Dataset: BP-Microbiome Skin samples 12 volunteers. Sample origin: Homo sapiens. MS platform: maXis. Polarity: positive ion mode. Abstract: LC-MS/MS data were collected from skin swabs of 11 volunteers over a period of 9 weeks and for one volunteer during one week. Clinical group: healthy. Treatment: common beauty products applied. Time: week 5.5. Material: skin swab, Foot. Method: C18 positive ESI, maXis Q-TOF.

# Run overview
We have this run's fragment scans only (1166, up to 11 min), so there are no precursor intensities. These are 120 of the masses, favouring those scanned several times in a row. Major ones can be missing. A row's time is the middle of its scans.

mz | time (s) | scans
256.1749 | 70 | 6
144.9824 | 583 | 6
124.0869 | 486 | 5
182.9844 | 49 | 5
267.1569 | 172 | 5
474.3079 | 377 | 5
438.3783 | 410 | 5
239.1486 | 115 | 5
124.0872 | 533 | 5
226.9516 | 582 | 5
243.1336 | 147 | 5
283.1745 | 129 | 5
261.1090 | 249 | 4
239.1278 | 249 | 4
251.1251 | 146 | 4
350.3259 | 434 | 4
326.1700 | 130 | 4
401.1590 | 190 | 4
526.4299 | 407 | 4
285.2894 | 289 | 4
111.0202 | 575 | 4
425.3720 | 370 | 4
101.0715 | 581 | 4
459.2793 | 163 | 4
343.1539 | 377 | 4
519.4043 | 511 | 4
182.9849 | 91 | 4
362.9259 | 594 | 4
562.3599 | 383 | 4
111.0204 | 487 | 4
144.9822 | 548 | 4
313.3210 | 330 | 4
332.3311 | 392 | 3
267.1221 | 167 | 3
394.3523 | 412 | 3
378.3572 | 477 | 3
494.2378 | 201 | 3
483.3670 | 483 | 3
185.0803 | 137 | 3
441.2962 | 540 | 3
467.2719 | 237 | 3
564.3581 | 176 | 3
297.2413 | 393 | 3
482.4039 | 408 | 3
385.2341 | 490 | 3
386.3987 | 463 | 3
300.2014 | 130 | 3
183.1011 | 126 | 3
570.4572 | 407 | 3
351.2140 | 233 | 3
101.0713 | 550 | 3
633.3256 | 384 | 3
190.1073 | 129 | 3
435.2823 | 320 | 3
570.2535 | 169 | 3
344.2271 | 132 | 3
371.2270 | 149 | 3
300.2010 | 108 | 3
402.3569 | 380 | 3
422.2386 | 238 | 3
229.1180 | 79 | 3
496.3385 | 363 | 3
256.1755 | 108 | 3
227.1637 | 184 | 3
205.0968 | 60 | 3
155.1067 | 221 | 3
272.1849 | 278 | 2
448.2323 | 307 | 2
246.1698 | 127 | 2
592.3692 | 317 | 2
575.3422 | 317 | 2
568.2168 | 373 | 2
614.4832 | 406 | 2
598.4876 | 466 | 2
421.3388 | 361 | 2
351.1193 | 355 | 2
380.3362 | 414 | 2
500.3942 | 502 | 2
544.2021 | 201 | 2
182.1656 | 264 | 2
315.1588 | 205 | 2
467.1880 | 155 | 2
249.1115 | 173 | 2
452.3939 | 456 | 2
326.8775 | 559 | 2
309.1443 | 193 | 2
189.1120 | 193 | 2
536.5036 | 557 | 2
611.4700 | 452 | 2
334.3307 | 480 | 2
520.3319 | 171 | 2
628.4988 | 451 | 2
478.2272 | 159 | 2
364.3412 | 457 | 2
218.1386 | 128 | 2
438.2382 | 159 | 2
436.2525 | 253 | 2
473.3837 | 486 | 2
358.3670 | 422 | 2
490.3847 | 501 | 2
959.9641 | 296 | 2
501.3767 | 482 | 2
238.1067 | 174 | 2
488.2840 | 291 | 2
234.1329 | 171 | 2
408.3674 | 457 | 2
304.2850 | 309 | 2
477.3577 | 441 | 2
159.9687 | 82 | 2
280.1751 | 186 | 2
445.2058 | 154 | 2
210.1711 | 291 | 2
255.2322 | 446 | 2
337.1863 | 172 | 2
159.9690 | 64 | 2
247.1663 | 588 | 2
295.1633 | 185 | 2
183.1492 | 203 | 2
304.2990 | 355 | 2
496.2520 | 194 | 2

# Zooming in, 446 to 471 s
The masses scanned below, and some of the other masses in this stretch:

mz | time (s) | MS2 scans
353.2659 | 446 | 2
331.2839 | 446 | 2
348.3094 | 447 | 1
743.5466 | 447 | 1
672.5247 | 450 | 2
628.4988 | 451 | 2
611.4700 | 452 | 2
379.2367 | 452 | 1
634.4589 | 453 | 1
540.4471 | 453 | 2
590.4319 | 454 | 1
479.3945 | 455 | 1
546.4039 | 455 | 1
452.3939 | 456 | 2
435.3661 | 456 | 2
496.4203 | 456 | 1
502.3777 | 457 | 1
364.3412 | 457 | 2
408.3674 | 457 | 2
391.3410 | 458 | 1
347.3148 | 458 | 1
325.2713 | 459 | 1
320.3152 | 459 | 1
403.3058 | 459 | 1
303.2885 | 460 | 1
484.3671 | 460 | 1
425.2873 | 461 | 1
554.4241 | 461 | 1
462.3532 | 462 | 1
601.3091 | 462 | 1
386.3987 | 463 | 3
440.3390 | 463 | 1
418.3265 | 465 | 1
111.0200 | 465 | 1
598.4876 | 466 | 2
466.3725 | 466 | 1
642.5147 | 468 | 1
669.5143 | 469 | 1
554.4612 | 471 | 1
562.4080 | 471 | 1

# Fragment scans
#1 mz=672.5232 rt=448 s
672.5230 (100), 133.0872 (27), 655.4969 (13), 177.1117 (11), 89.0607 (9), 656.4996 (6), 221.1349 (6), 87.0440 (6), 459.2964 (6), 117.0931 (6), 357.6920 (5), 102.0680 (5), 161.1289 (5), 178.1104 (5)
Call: Tentative composition C34H74NO11+.

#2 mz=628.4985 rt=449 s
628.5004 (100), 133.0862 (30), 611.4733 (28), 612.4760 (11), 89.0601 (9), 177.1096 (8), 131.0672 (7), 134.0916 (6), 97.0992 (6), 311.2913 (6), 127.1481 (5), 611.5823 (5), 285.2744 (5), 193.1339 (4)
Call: Tentative composition C32H70NO10+. This scan alone may not settle the call.

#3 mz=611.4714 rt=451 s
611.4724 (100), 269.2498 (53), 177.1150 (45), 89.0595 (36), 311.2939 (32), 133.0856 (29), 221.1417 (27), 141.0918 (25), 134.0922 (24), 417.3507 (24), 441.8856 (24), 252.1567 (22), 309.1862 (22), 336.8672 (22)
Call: Tentative composition C32H67O10+. This scan alone may not settle the call.

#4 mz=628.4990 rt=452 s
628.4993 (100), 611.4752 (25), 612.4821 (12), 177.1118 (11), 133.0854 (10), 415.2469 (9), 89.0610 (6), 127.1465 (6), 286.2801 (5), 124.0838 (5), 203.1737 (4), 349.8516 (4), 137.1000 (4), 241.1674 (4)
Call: [M+NH4]+ of C32H66O10; a weak lead is CCCCCCCCCCCCCCOCCOCCOCCOCCOCCOCCOCCOCCOCCO or something close to it.

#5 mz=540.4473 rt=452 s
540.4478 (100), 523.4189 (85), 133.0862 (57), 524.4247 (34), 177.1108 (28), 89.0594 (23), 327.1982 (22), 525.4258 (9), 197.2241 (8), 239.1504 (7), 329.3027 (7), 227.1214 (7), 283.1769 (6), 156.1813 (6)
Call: C28H62NO8+; most likely C28H58O8 as [M+NH4]+. No structure assigned. Confidence 0.87.
Annotated peaks: m/z 540.4478 C28H62NO8+ (precursor); m/z 523.4189 C28H59O8+; m/z 327.1982 C14H31O8+; m/z 239.1504 C10H23O6+
Chance of each structure for C28H58O8 [M+NH4]+: 0.46 CCCCCCCCCCCCCCOCCOCCOCCOCCOCCOCCOCCO; 0.54 something else

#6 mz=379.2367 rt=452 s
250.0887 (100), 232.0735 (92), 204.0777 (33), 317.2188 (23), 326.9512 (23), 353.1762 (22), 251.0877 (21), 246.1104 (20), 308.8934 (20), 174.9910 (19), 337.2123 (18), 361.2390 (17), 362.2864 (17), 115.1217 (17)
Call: Composition C24H31N2O2+; not identified further. Some main peaks are unassigned, so the spectrum may be mixed.

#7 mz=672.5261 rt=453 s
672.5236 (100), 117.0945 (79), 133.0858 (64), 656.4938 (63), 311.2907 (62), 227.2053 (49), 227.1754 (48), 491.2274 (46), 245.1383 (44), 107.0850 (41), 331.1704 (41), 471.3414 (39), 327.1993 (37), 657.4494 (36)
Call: Tentative composition C34H74NO11+. This scan alone may not settle the call. Some main peaks are unassigned, so the spectrum may be mixed.

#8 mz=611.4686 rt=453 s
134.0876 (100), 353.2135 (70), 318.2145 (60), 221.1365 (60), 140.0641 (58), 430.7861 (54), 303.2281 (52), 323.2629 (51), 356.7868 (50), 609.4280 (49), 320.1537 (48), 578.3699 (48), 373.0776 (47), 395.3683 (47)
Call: Comes out with scan 4, and the two masses fit one molecule, C32H66O10, as [M+NH4]+ there and [M+H]+ here. That would make the ion C32H67O10+.

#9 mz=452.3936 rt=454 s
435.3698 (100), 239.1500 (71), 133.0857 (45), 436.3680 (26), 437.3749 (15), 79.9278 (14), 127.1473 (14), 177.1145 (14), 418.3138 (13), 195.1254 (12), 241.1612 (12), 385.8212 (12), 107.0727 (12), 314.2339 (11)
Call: Tentative composition C24H54NO6+. Confidence 0.58.
Annotated peaks: m/z 435.3698 C24H51O6+; m/z 239.1500 C10H23O6+; m/z 127.1473 C9H19+
Chance of each structure for C24H50O6 [M+NH4]+: 0.44 CCCCCCCCCCCCCCOCCOCCOCCOCCOCCO; 0.56 something else

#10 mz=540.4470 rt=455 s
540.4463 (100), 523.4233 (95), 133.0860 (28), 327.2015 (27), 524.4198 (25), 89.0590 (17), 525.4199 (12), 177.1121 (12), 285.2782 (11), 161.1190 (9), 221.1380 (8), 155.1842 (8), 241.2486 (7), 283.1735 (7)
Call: Tentative composition C28H62NO8+. Another ion of the same compound would help confirm this. Confidence 0.67.
Annotated peaks: m/z 540.4463 C28H62NO8+ (precursor); m/z 524.4198 C27H58NO8+; m/z 523.4233 C28H59O8+; m/z 327.2015 C14H31O8+; m/z 285.2782 C18H37O2+; m/z 283.1735 C12H27O7+

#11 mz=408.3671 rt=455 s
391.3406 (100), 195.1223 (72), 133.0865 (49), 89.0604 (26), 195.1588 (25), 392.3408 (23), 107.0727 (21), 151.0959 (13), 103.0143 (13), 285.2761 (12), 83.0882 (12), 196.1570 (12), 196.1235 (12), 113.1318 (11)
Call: Tentative composition C22H50NO5+. This scan alone may not settle the call. Confidence 0.73.
Annotated peaks: m/z 391.3406 C22H47O5+; m/z 195.1223 C8H19O5+; m/z 151.0959 C6H15O4+; m/z 113.1318 C8H17+

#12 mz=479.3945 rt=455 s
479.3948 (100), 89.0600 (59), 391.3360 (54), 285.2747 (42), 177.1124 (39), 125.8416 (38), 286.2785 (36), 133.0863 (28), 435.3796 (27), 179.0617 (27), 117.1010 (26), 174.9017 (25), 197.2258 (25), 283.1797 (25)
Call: Tentative composition C26H55O7+. Some main peaks are unassigned, so the spectrum may be mixed.

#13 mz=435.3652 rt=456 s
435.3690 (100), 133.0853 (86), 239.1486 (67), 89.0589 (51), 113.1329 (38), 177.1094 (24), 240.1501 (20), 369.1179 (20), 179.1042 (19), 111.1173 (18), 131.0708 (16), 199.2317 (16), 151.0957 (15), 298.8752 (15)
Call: C24H51O6+; most likely C24H50O6 as [M+H]+. No structure assigned. Confidence 0.75.
Annotated peaks: m/z 435.3690 C24H51O6+ (precursor); m/z 239.1486 C10H23O6+; m/z 151.0957 C6H15O4+; m/z 131.0708 C6H11O3+; m/z 113.1329 C8H17+; m/z 111.1173 C8H15+
Chance of each structure for C24H50O6 [M+H]+: 0.38 CCCCCCCCCCCCCCOCCOCCOCCOCCOCCO; 0.13 CCCCCCCCOCCOCCOCCOCCOCCOCCCCCC; 0.03 CCCCCCCOCCOCCOCCOCCOCCOCCCCCCC; 0.46 something else

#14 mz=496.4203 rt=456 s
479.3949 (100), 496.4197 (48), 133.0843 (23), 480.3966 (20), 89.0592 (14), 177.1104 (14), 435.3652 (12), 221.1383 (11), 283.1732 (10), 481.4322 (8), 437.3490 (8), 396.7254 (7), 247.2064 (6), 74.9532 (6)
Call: Tentative composition C26H58NO7+. Confidence 0.58.
Annotated peaks: m/z 496.4197 C26H58NO7+ (precursor); m/z 479.3949 C26H55O7+; m/z 437.3490 C23H49O7+; m/z 435.3652 C24H51O6+; m/z 283.1732 C12H27O7+; m/z 247.2064 C17H27O+
Chance of each structure for C26H54O7 [M+NH4]+: 0.38 3,6,9,12,15,18-Hexaoxadotriacontan-1-ol, CCCCCCCCCCCCCCOCCOCCOCCOCCOCCOCCO; 0.62 something else

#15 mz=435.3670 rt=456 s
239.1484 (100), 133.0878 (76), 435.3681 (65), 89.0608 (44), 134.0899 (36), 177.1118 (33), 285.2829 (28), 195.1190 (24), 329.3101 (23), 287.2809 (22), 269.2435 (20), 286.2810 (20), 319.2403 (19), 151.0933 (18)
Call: C24H51O6+; most likely C24H50O6 as [M+H]+. No structure assigned. Some main peaks are unassigned, so the spectrum may be mixed.

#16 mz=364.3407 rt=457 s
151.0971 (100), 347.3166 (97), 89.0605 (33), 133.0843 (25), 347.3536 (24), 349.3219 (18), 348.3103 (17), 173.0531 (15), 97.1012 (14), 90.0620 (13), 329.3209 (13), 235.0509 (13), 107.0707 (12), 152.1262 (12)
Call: Tentative composition C20H46NO4+. Confidence 0.58.
Annotated peaks: m/z 348.3103 C19H42NO4+; m/z 347.3166 C20H43O4+; m/z 151.0971 C6H15O4+; m/z 107.0707 C4H11O3+; m/z 97.1012 C7H13+
Chance of each structure for C20H42O4 [M+NH4]+: 0.44 2-[2-(2-tetradecoxyethoxy)ethoxy]ethanol, CCCCCCCCCCCCCCOCCOCCOCCO; 0.56 something else

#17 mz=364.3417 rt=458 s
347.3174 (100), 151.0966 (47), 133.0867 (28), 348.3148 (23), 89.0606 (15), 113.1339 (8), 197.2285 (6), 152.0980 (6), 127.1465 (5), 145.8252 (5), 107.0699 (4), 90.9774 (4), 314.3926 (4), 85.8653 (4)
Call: C20H46NO4+; most likely C20H42O4 as [M+NH4]+. No structure assigned. Confidence 0.94.
Annotated peaks: m/z 347.3174 C20H43O4+; m/z 151.0966 C6H15O4+; m/z 127.1465 C9H19+; m/z 107.0699 C4H11O3+
Chance of each structure for C20H42O4 [M+NH4]+: 0.47 2-[2-(2-tetradecoxyethoxy)ethoxy]ethanol, CCCCCCCCCCCCCCOCCOCCOCCO; 0.53 something else

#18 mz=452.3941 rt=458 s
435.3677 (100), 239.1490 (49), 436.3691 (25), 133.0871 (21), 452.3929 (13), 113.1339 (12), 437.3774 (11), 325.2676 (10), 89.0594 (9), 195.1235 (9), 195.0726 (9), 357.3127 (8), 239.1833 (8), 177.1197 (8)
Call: Appears at about the same time as scan 13, and the two masses fit one molecule, C24H50O6, as [M+H]+ there and [M+NH4]+ here. So this ion is probably C24H54NO6+.
Annotated peaks: m/z 452.3929 C24H54NO6+ (precursor); m/z 435.3677 C24H51O6+; m/z 239.1490 C10H23O6+; m/z 195.1235 C8H19O5+
Chance of each structure for C24H50O6 [M+NH4]+: 0.47 CCCCCCCCCCCCCCOCCOCCOCCOCCOCCO; 0.53 something else

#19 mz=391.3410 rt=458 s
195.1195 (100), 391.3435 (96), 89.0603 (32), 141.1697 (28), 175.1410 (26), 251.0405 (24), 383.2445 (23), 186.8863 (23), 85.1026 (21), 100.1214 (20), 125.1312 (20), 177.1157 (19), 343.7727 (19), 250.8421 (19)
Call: Tentative composition C22H47O5+. This scan alone may not settle the call. Some main peaks are unassigned, so the spectrum may be mixed.

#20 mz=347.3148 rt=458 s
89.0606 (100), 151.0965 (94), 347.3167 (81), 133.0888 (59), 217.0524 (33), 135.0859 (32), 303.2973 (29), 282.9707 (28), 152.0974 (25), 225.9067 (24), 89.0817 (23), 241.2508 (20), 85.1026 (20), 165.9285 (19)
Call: Appears at about the same time as scan 17, and together they fit one molecule, C20H42O4, as [M+NH4]+ there and [M+H]+ here. [M+H]+ of C20H42O4; a weak lead is 2-[2-(2-tetradecoxyethoxy)ethoxy]ethanol, CCCCCCCCCCCCCCOCCOCCOCCO or something close to it.

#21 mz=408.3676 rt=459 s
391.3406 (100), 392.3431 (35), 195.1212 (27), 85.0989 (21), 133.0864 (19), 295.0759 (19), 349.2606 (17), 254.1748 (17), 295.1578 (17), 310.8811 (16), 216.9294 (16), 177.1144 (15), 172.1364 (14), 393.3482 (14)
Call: Tentative composition C22H50NO5+. This scan alone may not settle the call. Some main peaks are unassigned, so the spectrum may be mixed.

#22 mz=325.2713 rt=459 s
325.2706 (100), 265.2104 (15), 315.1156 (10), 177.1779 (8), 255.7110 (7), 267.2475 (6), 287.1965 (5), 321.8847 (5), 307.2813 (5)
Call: Tentative composition C20H37O3+. This scan alone may not settle the call.

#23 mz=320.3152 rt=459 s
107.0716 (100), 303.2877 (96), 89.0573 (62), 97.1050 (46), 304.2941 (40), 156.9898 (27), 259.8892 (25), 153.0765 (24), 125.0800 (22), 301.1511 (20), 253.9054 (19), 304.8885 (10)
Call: Composition C18H42NO3+; not identified further. This scan alone may not settle the call. Some main peaks are unassigned, so the spectrum may be mixed.

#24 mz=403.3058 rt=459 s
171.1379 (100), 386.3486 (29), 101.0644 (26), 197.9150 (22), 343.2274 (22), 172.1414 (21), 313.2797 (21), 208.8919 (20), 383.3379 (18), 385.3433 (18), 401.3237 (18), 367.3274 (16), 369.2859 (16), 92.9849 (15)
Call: Tentative composition C22H43O6+. Some main peaks are unassigned, so the spectrum may be mixed.

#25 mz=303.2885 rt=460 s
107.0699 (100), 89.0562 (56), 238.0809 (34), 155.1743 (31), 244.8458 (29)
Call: Tentative composition C18H39O3+.

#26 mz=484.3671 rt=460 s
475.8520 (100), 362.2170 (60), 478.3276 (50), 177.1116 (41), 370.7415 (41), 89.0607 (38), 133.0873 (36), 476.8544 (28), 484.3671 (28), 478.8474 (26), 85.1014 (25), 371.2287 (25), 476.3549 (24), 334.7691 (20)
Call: Small ions: 89.0607 C4H9O2+, 85.1014 C6H13+.

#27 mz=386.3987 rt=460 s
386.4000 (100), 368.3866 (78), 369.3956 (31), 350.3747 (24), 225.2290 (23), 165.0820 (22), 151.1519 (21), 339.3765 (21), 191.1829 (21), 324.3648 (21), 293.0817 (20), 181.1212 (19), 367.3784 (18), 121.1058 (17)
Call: Tentative composition C24H52NO2+.

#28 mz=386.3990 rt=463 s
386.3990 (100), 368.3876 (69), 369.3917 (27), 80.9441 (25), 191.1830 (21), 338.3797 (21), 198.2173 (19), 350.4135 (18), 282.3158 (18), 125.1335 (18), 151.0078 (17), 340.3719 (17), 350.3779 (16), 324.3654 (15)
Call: Tentative composition C24H52NO2+.

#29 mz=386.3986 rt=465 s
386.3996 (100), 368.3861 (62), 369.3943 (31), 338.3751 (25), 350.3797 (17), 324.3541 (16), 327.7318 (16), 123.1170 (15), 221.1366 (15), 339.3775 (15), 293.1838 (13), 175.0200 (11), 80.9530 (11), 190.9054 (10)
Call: Tentative composition C24H52NO2+. Confidence 0.81.
Annotated peaks: m/z 386.3996 C24H52NO2+ (precursor); m/z 368.3861 C24H50NO+; m/z 350.3797 C24H48N+; m/z 338.3751 C23H48N+; m/z 123.1170 C9H15+

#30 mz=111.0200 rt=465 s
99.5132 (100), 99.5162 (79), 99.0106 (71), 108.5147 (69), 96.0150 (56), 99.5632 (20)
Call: Tentative composition C2H8O3P+. This scan alone may not settle the call. Some main peaks are unassigned, so the spectrum may be mixed.

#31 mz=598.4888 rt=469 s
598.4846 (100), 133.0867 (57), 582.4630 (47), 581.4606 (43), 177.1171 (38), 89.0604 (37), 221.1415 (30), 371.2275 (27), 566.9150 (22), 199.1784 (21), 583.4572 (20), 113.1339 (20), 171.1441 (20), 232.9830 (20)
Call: Tentative composition C31H68NO9+.

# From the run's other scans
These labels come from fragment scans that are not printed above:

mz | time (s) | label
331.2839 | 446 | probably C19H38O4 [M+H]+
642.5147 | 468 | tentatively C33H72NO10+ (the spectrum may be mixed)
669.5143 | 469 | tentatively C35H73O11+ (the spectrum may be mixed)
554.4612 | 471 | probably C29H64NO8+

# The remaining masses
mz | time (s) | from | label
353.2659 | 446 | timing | probably [M+Na]+ of the molecule that gives 331.2839 (C19H38O4)
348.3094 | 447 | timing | probably [M+NH4]+ of the molecule that gives 331.2839 (C19H38O4)
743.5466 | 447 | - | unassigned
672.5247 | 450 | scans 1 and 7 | tentatively C34H74NO11+
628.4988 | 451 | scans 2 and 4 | tentatively CCCCCCCCCCCCCCOCCOCCOCCOCCOCCOCCOCCOCCOCCO or an isomer, C32H66O10 [M+NH4]+, usually a lab contaminant
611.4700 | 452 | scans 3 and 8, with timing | probably [M+H]+ of the molecule that gives 628.4988 (tentatively CCCCCCCCCCCCCCOCCOCCOCCOCCOCCOCCOCCOCCOCCO or an isomer), usually a lab contaminant
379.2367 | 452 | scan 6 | probably C24H31N2O2+ (the spectrum may be mixed)
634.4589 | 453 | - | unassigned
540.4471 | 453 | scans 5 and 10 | probably C28H58O8 [M+NH4]+, in a PEG-type series, so probably a contaminant
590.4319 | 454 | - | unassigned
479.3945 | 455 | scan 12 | tentatively C26H55O7+ (the spectrum may be mixed), in a PEG-type series, so probably a contaminant
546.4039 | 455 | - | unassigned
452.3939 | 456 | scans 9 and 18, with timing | probably [M+NH4]+ of the molecule that gives 435.3661 (C24H50O6), in a PEG-type series, so probably a contaminant
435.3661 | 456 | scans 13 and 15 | probably C24H50O6 [M+H]+, in a PEG-type series, so probably a contaminant
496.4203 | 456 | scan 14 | tentatively C26H58NO7+, in a PEG-type series, so probably a contaminant
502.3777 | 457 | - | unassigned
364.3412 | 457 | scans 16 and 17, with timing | probably [M+NH4]+ of the molecule that gives 347.3148 (tentatively 2-[2-(2-tetradecoxyethoxy)ethoxy]ethanol or an isomer), usually a lab contaminant
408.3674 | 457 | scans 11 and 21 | tentatively C22H50NO5+, in a PEG-type series, so probably a contaminant
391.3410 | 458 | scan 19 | tentatively C22H47O5+ (the spectrum may be mixed), in a PEG-type series, so probably a contaminant
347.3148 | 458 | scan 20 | tentatively 2-[2-(2-tetradecoxyethoxy)ethoxy]ethanol or an isomer, C20H42O4 [M+H]+, usually a lab contaminant
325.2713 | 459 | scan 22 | tentatively C20H37O3+
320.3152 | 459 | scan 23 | probably C18H42NO3+ (the spectrum may be mixed), in a PEG-type series, so probably a contaminant
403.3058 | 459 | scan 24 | tentatively C22H43O6+ (the spectrum may be mixed)
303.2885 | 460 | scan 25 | tentatively C18H39O3+, in a PEG-type series, so probably a contaminant
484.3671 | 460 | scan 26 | unassigned
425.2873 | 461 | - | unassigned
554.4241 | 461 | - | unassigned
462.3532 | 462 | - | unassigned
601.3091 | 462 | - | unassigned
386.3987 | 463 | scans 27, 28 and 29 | tentatively C24H52NO2+
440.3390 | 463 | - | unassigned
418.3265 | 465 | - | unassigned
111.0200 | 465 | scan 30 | tentatively C2H8O3P+ (the spectrum may be mixed)
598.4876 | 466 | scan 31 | tentatively C31H68NO9+
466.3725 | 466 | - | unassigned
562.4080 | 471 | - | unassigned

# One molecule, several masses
- At 446 s, 3 masses probably come from one molecule, C19H38O4: 331.2839 [M+H]+, 353.2659 [M+Na]+ and 348.3094 [M+NH4]+.
- At 451 s, 2 masses probably come from one molecule, tentatively CCCCCCCCCCCCCCOCCOCCOCCOCCOCCOCCOCCOCCOCCO or an isomer (C32H66O10), usually a lab contaminant: 628.4988 [M+NH4]+ and 611.4700 [M+H]+.
- At 456 s, 2 masses probably come from one molecule, C24H50O6, in a PEG-type series, so probably a contaminant: 435.3661 [M+H]+ and 452.3939 [M+NH4]+.
- At 458 s, 2 masses probably come from one molecule, tentatively 2-[2-(2-tetradecoxyethoxy)ethoxy]ethanol or an isomer (C20H42O4), usually a lab contaminant: 347.3148 [M+H]+ and 364.3412 [M+NH4]+.